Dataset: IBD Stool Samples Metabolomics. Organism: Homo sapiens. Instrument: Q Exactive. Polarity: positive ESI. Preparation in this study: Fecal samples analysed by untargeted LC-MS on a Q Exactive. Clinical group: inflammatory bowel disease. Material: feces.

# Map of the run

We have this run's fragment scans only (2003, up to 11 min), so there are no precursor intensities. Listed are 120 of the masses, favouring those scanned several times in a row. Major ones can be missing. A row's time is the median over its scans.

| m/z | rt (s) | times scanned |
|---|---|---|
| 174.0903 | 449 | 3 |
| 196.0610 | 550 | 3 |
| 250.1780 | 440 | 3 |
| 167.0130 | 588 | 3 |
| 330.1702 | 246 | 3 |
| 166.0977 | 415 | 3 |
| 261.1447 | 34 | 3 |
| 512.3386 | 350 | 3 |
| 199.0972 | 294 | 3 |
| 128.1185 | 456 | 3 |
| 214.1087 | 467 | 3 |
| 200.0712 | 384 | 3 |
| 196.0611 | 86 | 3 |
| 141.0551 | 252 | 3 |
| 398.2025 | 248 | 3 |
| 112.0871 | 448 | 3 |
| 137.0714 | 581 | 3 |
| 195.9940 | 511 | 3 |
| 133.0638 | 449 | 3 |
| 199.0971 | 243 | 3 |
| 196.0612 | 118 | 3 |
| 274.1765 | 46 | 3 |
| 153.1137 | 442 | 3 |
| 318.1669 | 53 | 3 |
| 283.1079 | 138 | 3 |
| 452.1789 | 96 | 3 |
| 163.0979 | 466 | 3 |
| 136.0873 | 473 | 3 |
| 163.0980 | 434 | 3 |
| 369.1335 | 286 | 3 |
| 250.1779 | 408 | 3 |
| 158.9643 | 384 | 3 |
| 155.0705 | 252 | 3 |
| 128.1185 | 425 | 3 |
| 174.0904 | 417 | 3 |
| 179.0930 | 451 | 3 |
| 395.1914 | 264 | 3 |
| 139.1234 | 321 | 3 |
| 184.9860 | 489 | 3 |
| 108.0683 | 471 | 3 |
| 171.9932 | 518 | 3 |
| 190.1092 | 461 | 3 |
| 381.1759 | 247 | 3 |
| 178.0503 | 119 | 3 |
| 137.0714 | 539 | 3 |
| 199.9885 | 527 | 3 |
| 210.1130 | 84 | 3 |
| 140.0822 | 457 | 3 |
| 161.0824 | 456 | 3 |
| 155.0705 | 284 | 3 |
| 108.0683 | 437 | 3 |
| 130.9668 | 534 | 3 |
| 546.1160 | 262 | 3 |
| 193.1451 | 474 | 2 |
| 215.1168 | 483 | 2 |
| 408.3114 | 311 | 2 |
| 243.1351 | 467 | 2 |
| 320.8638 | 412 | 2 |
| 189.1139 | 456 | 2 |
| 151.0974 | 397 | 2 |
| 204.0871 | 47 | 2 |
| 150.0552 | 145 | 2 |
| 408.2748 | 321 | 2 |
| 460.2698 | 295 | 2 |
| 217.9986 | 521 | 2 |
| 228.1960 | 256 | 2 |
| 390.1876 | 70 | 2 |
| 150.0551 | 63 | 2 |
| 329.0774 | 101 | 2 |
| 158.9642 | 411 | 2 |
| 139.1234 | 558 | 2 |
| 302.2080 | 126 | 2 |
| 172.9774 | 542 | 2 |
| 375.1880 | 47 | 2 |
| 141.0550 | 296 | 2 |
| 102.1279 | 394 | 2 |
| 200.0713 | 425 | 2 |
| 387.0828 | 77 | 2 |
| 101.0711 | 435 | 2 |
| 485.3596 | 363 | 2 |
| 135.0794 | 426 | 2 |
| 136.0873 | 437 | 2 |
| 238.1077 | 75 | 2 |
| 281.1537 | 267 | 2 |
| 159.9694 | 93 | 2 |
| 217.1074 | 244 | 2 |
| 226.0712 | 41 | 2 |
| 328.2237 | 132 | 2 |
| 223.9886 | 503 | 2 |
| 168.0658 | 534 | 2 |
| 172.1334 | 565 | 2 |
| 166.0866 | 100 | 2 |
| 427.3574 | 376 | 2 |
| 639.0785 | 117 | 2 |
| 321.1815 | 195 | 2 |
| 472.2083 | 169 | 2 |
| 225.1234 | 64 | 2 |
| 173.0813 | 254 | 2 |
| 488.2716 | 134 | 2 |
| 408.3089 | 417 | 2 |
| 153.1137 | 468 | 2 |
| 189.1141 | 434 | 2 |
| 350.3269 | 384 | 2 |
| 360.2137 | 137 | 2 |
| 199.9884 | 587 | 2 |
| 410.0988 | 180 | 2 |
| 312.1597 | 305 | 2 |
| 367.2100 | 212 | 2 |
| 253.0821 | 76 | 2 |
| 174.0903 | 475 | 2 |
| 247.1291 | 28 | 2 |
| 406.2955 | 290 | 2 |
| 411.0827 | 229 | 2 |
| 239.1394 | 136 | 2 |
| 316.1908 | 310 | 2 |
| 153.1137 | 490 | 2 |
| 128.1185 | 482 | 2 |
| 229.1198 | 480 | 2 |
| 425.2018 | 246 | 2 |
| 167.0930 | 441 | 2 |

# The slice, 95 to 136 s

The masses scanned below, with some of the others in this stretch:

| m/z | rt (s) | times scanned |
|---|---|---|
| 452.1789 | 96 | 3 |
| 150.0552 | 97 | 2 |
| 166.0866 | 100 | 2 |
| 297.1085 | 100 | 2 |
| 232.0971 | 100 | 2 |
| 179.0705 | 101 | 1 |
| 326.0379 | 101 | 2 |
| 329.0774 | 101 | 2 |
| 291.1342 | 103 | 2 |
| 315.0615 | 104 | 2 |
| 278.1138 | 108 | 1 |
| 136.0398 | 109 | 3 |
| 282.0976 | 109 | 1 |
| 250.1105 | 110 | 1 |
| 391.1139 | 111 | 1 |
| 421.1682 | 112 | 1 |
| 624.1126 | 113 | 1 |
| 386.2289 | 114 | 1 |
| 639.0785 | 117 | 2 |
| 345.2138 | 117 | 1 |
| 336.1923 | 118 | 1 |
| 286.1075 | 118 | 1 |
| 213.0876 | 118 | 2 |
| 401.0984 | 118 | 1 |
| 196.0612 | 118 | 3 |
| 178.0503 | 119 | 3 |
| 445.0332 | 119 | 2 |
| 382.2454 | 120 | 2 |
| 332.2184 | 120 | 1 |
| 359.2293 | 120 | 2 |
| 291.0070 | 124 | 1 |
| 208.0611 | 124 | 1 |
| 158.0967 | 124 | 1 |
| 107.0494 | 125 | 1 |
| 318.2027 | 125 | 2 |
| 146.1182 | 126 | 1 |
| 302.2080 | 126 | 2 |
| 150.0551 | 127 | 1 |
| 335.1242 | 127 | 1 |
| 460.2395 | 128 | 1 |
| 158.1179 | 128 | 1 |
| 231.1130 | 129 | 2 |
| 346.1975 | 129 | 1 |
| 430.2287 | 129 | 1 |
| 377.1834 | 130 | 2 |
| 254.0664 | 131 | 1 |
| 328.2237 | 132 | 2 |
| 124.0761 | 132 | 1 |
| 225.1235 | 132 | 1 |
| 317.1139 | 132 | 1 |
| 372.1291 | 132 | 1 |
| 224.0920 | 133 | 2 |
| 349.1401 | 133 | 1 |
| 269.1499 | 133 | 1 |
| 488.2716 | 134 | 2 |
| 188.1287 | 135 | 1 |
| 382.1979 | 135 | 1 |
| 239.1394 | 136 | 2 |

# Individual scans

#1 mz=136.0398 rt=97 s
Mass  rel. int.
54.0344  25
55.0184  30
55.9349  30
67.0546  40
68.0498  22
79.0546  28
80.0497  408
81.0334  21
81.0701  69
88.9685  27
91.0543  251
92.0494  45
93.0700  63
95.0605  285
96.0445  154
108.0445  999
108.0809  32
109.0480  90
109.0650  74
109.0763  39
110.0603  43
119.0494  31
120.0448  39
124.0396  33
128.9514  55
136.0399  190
Fragments: 108.0445 C6H6NO+, 92.0494 C6H6N+, 80.0497 C5H6N+. Ion formula C7H6NO2+; adduct and structure open. (p = 1.00) Likely class: Benzene and substituted derivatives. Possibly formed in the source.

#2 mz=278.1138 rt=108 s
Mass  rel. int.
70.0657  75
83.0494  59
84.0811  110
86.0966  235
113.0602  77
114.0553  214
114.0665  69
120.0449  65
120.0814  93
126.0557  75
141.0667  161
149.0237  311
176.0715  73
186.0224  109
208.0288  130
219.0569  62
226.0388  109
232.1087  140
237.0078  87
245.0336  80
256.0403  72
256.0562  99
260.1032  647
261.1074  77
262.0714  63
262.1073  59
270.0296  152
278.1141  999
C13H16N3O4+; most likely C13H15N3O4 as [M+H]+. No structure assigned. (p = 0.82).
Structure candidates for C13H15N3O4 [M+H]+, most likely first:
- 3-hydroxy-5-nitro-3-piperidin-1-yl-1H-indol-2-one, O=C1Nc2ccc([N+](=O)[O-])cc2C1(O)N1CCCCC1, p=21%
- something else, p=79%

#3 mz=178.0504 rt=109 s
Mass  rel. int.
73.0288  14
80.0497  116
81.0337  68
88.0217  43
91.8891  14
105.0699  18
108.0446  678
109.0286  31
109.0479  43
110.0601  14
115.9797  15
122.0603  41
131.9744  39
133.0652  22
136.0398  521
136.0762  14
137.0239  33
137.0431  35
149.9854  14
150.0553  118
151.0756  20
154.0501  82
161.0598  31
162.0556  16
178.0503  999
[M+H-H2O]+ of C9H9NO4: N-Acetyl Mesalazine, CC(=O)Nc1ccc(O)c(C(=O)O)c1. (p = 0.90). Likely class: Benzene and substituted derivatives.
Structure candidates for C9H9NO4 [M+H-H2O]+, most likely first:
- N-Acetyl Mesalazine, CC(=O)Nc1ccc(O)c(C(=O)O)c1, p=90%
- something else, p=10%

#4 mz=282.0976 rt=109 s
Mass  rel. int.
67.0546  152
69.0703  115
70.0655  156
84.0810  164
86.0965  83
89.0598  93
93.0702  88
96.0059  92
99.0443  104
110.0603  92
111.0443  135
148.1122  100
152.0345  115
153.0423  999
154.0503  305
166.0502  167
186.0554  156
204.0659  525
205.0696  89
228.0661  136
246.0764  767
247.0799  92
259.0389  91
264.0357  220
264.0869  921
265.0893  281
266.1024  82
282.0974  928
C13H16NO6+; most likely C13H15NO6 as [M+H]+. No structure assigned. (p = 0.84)

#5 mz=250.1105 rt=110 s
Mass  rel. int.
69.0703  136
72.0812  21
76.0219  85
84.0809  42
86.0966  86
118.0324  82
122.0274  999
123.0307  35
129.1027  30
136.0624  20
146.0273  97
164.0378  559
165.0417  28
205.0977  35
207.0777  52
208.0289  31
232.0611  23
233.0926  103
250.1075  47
Assigned product ions: 164.0378 C5H10NO3S+, 122.0274 C3H8NO2S+, 69.0703 C5H9+. C10H20NO4S+; most likely C10H19NO4S as [M+H]+. No structure assigned. (p = 0.95). Likely class: Carboxylic acids and derivatives.
Structure candidates for C10H19NO4S [M+H]+, most likely first:
- N-acetylfelinine*, CC(=O)NC(CSC(C)(C)CCO)C(=O)O, p=17%
- CC(=O)NC(CSCCC(C)(C)O)C(=O)O, p=4%
- something else, p=79%

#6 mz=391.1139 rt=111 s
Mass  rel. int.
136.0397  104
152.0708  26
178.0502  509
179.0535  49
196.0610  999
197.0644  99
Ion formula C18H19N2O8+; adduct and structure open. (p = 1.00) Likely class: Benzene and substituted derivatives.

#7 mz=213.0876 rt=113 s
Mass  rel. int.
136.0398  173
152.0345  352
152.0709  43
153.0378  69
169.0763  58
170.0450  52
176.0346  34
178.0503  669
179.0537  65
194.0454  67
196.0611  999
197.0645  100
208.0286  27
Assigned ions: 196.0611 C9H10NO4+, 178.0503 C9H8NO3+, 152.0345 C7H6NO3+, 136.0398 C7H6NO2+. Likely N-Acetyl Mesalazine, CC(=O)Nc1ccc(O)c(C(=O)O)c1 (C9H9NO4, [M+NH4]+). (p = 0.84). Likely class: Benzene and substituted derivatives.
Structure candidates for C9H9NO4 [M+NH4]+, most likely first:
- N-Acetyl Mesalazine, CC(=O)Nc1ccc(O)c(C(=O)O)c1, p=84%
- 5-acetyl-2-amino-4-hydroxybenzoic acid, CC(=O)c1cc(C(=O)O)c(N)cc1O, p=3%
- something else, p=13%

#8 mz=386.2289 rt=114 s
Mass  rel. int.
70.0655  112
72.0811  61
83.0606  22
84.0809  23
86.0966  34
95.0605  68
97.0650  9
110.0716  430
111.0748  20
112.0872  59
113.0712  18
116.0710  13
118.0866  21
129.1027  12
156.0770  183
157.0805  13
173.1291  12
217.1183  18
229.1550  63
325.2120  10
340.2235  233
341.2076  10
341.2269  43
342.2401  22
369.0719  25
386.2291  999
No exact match. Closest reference: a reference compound, CCCCCC(C)NC(Cc1cnc[nH]1)C(=O)O ([M+H]+ 254.1863), shifted by +132.0423 (+C5H8O4). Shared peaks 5, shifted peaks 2. That gives C18H31N3O6 ([M+H]+). The scaffold is a hypothesis.

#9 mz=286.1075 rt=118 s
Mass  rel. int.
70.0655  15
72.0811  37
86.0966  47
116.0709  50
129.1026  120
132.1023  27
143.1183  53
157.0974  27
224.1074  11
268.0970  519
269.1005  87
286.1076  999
C16H16NO4+; most likely C16H15NO4 as [M+H]+. No structure assigned. (p = 0.91).
Structure candidates for C16H15NO4 [M+H]+, most likely first:
- Coumarin 343, O=C(O)c1cc2cc3c4c(c2oc1=O)CCCN4CCC3, p=38%
- Colletopyrandione, Cc1oc(=O)c(C2=Nc3ccccc3C2(C)O)c(O)c1C, p=3%
- something else, p=59%

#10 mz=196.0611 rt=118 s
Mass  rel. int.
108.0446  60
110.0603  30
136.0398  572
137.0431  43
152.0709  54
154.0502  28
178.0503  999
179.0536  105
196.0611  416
Appears at about the same time as scan 3, and together they fit one molecule, C9H9NO4, as [M+H-H2O]+ there and [M+H]+ here. The ion is then C9H10NO4+.

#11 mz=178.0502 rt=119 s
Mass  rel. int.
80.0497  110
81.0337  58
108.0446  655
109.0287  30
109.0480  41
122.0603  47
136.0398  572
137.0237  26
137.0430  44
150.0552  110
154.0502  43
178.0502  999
Assigned product ions: 150.0552 C8H8NO2+, 136.0398 C7H6NO2+, 108.0446 C6H6NO+. Ion formula C9H8NO3+; adduct and structure open. (p = 1.00) Likely class: Benzene and substituted derivatives.

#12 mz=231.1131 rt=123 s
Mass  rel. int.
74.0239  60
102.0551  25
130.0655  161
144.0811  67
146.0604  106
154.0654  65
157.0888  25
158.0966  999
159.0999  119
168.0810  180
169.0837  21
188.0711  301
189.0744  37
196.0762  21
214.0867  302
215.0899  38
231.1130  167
Fragment formulas: 214.0867 C13H12NO2+, 188.0711 C11H10NO2+, 168.0810 C12H10N+, 158.0966 C11H12N+, 146.0604 C9H8NO+, 130.0655 C9H8N+. Tetrahydroharman-3-carboxylic acid, C13H14N2O2, [M+H]+, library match (level 2). SMILES CC1NC(C(=O)O)Cc2c1[nH]c1ccccc21. Belongs to Harmala alkaloids.

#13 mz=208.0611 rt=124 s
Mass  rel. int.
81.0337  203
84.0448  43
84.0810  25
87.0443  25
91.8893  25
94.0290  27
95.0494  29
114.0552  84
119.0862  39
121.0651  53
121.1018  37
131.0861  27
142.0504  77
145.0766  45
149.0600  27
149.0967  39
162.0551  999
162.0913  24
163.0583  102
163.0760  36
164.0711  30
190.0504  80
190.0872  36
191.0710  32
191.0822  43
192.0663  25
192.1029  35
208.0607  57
Ion formula probably C10H10NO4+. (p = 0.78)

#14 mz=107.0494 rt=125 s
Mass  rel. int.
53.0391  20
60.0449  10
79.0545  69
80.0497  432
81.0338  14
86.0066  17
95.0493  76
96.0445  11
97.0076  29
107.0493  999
Ion formula C7H7O+; adduct and structure open. Possibly formed in the source.

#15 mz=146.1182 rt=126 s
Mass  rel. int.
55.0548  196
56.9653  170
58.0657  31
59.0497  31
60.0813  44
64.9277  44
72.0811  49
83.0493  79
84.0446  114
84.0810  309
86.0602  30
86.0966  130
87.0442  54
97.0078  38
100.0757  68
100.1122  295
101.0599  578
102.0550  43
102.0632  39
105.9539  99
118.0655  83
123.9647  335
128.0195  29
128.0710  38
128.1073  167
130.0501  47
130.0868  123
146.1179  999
Ion formula C7H16NO2+; adduct and structure open. (p = 0.97)

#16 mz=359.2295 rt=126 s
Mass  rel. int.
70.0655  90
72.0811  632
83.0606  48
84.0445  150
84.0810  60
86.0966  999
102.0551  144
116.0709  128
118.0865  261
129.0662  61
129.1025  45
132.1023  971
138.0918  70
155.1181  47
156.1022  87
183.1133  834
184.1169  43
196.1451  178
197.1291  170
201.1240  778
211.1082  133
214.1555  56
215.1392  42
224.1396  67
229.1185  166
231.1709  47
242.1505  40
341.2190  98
Fragments: 132.1023 C6H14NO2+, 86.0966 C5H12N+. Tentatively Gln-Val-Leu, CC(C)CC(NC(=O)C(NC(=O)C(N)CCC(N)=O)C(C)C)C(=O)O or a related isomer (C16H30N4O5, [M+H]+). (p = 0.51).
Structure candidates for C16H30N4O5 [M+H]+, most likely first:
- Gln-Val-Leu, CC(C)CC(NC(=O)C(NC(=O)C(N)CCC(N)=O)C(C)C)C(=O)O, p=33%
- Gln-Val-Ile, CCC(C)C(NC(=O)C(NC(=O)C(N)CCC(N)=O)C(C)C)C(=O)O, p=12%
- something else, p=55%

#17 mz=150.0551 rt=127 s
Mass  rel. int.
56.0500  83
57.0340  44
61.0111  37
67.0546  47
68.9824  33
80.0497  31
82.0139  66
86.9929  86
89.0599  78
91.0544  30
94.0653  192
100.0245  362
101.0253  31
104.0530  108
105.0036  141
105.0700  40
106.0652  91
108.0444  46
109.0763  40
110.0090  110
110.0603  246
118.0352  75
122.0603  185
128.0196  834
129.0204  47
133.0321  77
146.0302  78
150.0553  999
Ion formula probably C8H8NO2+. Another ion of the same compound would help confirm this.

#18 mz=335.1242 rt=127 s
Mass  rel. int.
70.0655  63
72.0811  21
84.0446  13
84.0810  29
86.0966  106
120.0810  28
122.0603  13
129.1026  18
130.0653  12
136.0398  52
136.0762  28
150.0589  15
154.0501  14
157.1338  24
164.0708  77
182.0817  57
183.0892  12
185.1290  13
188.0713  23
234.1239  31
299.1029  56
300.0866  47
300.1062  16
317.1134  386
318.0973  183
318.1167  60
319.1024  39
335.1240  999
Fragments: 318.0973 C16H16NO6+, 317.1134 C16H17N2O5+, 164.0708 C9H10NO2+, 86.0966 C5H12N+. Ion formula C16H19N2O6+; adduct and structure open. (p = 0.97)

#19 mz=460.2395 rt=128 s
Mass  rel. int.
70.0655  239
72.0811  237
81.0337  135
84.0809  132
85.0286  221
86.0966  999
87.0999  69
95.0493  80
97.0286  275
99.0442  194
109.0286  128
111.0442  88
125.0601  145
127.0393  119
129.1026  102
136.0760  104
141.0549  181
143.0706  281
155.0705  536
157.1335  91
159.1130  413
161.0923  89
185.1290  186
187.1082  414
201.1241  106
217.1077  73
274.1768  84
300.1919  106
Ion formula C18H38NO12+; adduct and structure open. (p = 0.93)

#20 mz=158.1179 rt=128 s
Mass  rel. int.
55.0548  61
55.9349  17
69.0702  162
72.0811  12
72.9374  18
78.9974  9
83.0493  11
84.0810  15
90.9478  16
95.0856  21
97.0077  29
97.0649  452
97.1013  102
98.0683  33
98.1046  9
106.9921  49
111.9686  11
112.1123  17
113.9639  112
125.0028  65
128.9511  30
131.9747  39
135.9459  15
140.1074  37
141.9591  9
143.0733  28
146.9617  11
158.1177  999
Ion formula C8H16NO2+; adduct and structure open. (p = 1.00)

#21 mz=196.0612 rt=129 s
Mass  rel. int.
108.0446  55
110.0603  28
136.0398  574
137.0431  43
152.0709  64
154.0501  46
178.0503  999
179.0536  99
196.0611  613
This mass peaks at the same time as that of scan 3, and the two masses fit one molecule, C9H9NO4, as [M+H-H2O]+ there and [M+H]+ here. The ion is then C9H10NO4+.

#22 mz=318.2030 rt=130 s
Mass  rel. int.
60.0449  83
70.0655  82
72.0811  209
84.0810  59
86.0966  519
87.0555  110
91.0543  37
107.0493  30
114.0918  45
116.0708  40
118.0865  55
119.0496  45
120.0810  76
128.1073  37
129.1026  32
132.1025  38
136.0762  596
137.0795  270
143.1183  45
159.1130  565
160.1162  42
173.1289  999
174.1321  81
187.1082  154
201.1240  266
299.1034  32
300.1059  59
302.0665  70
Fragment formulas: 173.1289 C8H17N2O2+, 136.0762 C8H10NO+. C14H28N3O5+; most likely C14H27N3O5 as [M+H]+. No structure assigned. (p = 0.95). Likely class: Carboxylic acids and derivatives.
Structure candidates for C14H27N3O5 [M+H]+, most likely first:
- Ser-Val-Ile, CCC(C)C(NC(=O)C(NC(=O)C(N)CO)C(C)C)C(=O)O, p=20%
- Ser-Val-Leu, CC(C)CC(NC(=O)C(NC(=O)C(N)CO)C(C)C)C(=O)O, p=15%
- Ser-Leu-Val, CC(C)CC(NC(=O)C(N)CO)C(=O)NC(C(=O)O)C(C)C, p=7%
- something else, p=58%

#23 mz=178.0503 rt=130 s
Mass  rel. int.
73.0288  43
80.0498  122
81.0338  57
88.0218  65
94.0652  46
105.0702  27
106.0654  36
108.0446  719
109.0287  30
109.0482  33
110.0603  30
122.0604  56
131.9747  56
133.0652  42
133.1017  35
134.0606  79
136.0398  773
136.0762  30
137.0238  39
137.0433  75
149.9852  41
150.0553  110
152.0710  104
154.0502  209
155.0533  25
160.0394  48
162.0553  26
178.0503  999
Ion formula C9H8NO3+; adduct and structure open. (p = 1.00) Likely class: Benzene and substituted derivatives.

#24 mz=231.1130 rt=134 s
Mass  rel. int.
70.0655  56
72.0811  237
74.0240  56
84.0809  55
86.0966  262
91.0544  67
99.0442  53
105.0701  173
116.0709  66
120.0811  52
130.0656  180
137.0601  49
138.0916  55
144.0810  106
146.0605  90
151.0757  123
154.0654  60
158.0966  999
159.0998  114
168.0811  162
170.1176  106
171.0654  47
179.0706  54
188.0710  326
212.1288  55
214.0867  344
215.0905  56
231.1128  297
Formula C13H14N2O2, ion [M+H]+. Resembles Tetrahydroharman-3-carboxylic acid (c12ccccc1[nH]c1c2CC(C(=O)O)NC1C) but not peak for peak; possibly an isomer. Compound class: Harmala alkaloids.

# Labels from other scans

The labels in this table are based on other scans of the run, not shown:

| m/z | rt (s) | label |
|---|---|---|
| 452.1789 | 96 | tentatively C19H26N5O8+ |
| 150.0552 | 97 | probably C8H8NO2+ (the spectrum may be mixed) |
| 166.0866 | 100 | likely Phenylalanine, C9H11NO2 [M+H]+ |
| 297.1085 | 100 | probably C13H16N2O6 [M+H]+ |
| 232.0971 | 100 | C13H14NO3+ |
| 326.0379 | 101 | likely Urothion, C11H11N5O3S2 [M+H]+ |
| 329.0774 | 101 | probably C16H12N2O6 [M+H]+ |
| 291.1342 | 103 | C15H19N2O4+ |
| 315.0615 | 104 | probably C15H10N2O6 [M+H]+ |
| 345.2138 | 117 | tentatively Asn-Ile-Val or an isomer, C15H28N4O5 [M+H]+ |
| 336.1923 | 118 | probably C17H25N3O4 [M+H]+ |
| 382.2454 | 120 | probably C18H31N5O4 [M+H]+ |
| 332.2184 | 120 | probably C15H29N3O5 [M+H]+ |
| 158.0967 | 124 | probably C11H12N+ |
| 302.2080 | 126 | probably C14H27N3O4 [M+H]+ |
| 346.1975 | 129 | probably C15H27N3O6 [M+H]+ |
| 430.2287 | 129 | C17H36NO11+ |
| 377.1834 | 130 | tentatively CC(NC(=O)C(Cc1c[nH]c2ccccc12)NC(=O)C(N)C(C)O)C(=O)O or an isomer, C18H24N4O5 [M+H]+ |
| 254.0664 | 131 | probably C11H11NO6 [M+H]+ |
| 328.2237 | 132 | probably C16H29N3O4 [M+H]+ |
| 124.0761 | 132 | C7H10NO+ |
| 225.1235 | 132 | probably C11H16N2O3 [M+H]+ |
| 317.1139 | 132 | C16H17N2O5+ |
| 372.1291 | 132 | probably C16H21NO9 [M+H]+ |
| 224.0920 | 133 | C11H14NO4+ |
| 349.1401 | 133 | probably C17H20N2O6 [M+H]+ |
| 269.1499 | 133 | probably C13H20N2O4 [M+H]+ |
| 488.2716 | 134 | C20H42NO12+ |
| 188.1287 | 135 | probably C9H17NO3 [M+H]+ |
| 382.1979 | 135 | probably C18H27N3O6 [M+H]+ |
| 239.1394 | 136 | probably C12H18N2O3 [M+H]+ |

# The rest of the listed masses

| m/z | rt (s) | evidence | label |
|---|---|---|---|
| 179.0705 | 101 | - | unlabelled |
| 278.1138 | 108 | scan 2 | probably C13H15N3O4 [M+H]+ |
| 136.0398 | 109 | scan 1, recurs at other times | C7H6NO2+ (perhaps background, or a peak's tail) |
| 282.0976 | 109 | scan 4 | probably C13H15NO6 [M+H]+ |
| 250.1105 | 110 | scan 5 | probably C10H19NO4S [M+H]+ |
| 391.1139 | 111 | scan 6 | C18H19N2O8+ |
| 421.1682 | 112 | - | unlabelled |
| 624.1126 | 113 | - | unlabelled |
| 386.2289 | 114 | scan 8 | probably C18H31N3O6 [M+H]+ |
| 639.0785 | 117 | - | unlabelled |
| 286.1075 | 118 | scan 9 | probably C16H15NO4 [M+H]+ |
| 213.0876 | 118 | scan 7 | likely N-Acetyl Mesalazine, C9H9NO4 [M+NH4]+ |
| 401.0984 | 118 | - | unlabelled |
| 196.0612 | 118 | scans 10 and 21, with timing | probably [M+H]+ of the molecule that gives 213.0876 (likely N-Acetyl Mesalazine) |
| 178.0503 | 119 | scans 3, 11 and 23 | N-Acetyl Mesalazine, C9H9NO4 [M+H-H2O]+ |
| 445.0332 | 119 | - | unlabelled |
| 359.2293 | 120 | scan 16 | tentatively Gln-Val-Leu or an isomer, C16H30N4O5 [M+H]+ |
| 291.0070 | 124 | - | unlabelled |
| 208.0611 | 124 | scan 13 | tentatively C10H10NO4+ |
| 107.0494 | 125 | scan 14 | probably C7H7O+ |
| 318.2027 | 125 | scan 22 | probably C14H27N3O5 [M+H]+ |
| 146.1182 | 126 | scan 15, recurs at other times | C7H16NO2+ (perhaps background, or a peak's tail) |
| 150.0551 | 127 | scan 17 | tentatively C8H8NO2+ |
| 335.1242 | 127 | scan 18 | C16H19N2O6+ |
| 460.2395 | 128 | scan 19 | C18H38NO12+ |
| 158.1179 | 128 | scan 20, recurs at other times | C8H16NO2+ (perhaps background, or a peak's tail) |
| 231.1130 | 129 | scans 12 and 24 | putatively Tetrahydroharman-3-carboxylic acid, C13H14N2O2 [M+H]+ |

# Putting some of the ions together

- At 118 s, 2 masses probably come from one molecule, likely N-Acetyl Mesalazine (C9H9NO4): 213.0876 [M+NH4]+ and 196.0612 [M+H]+.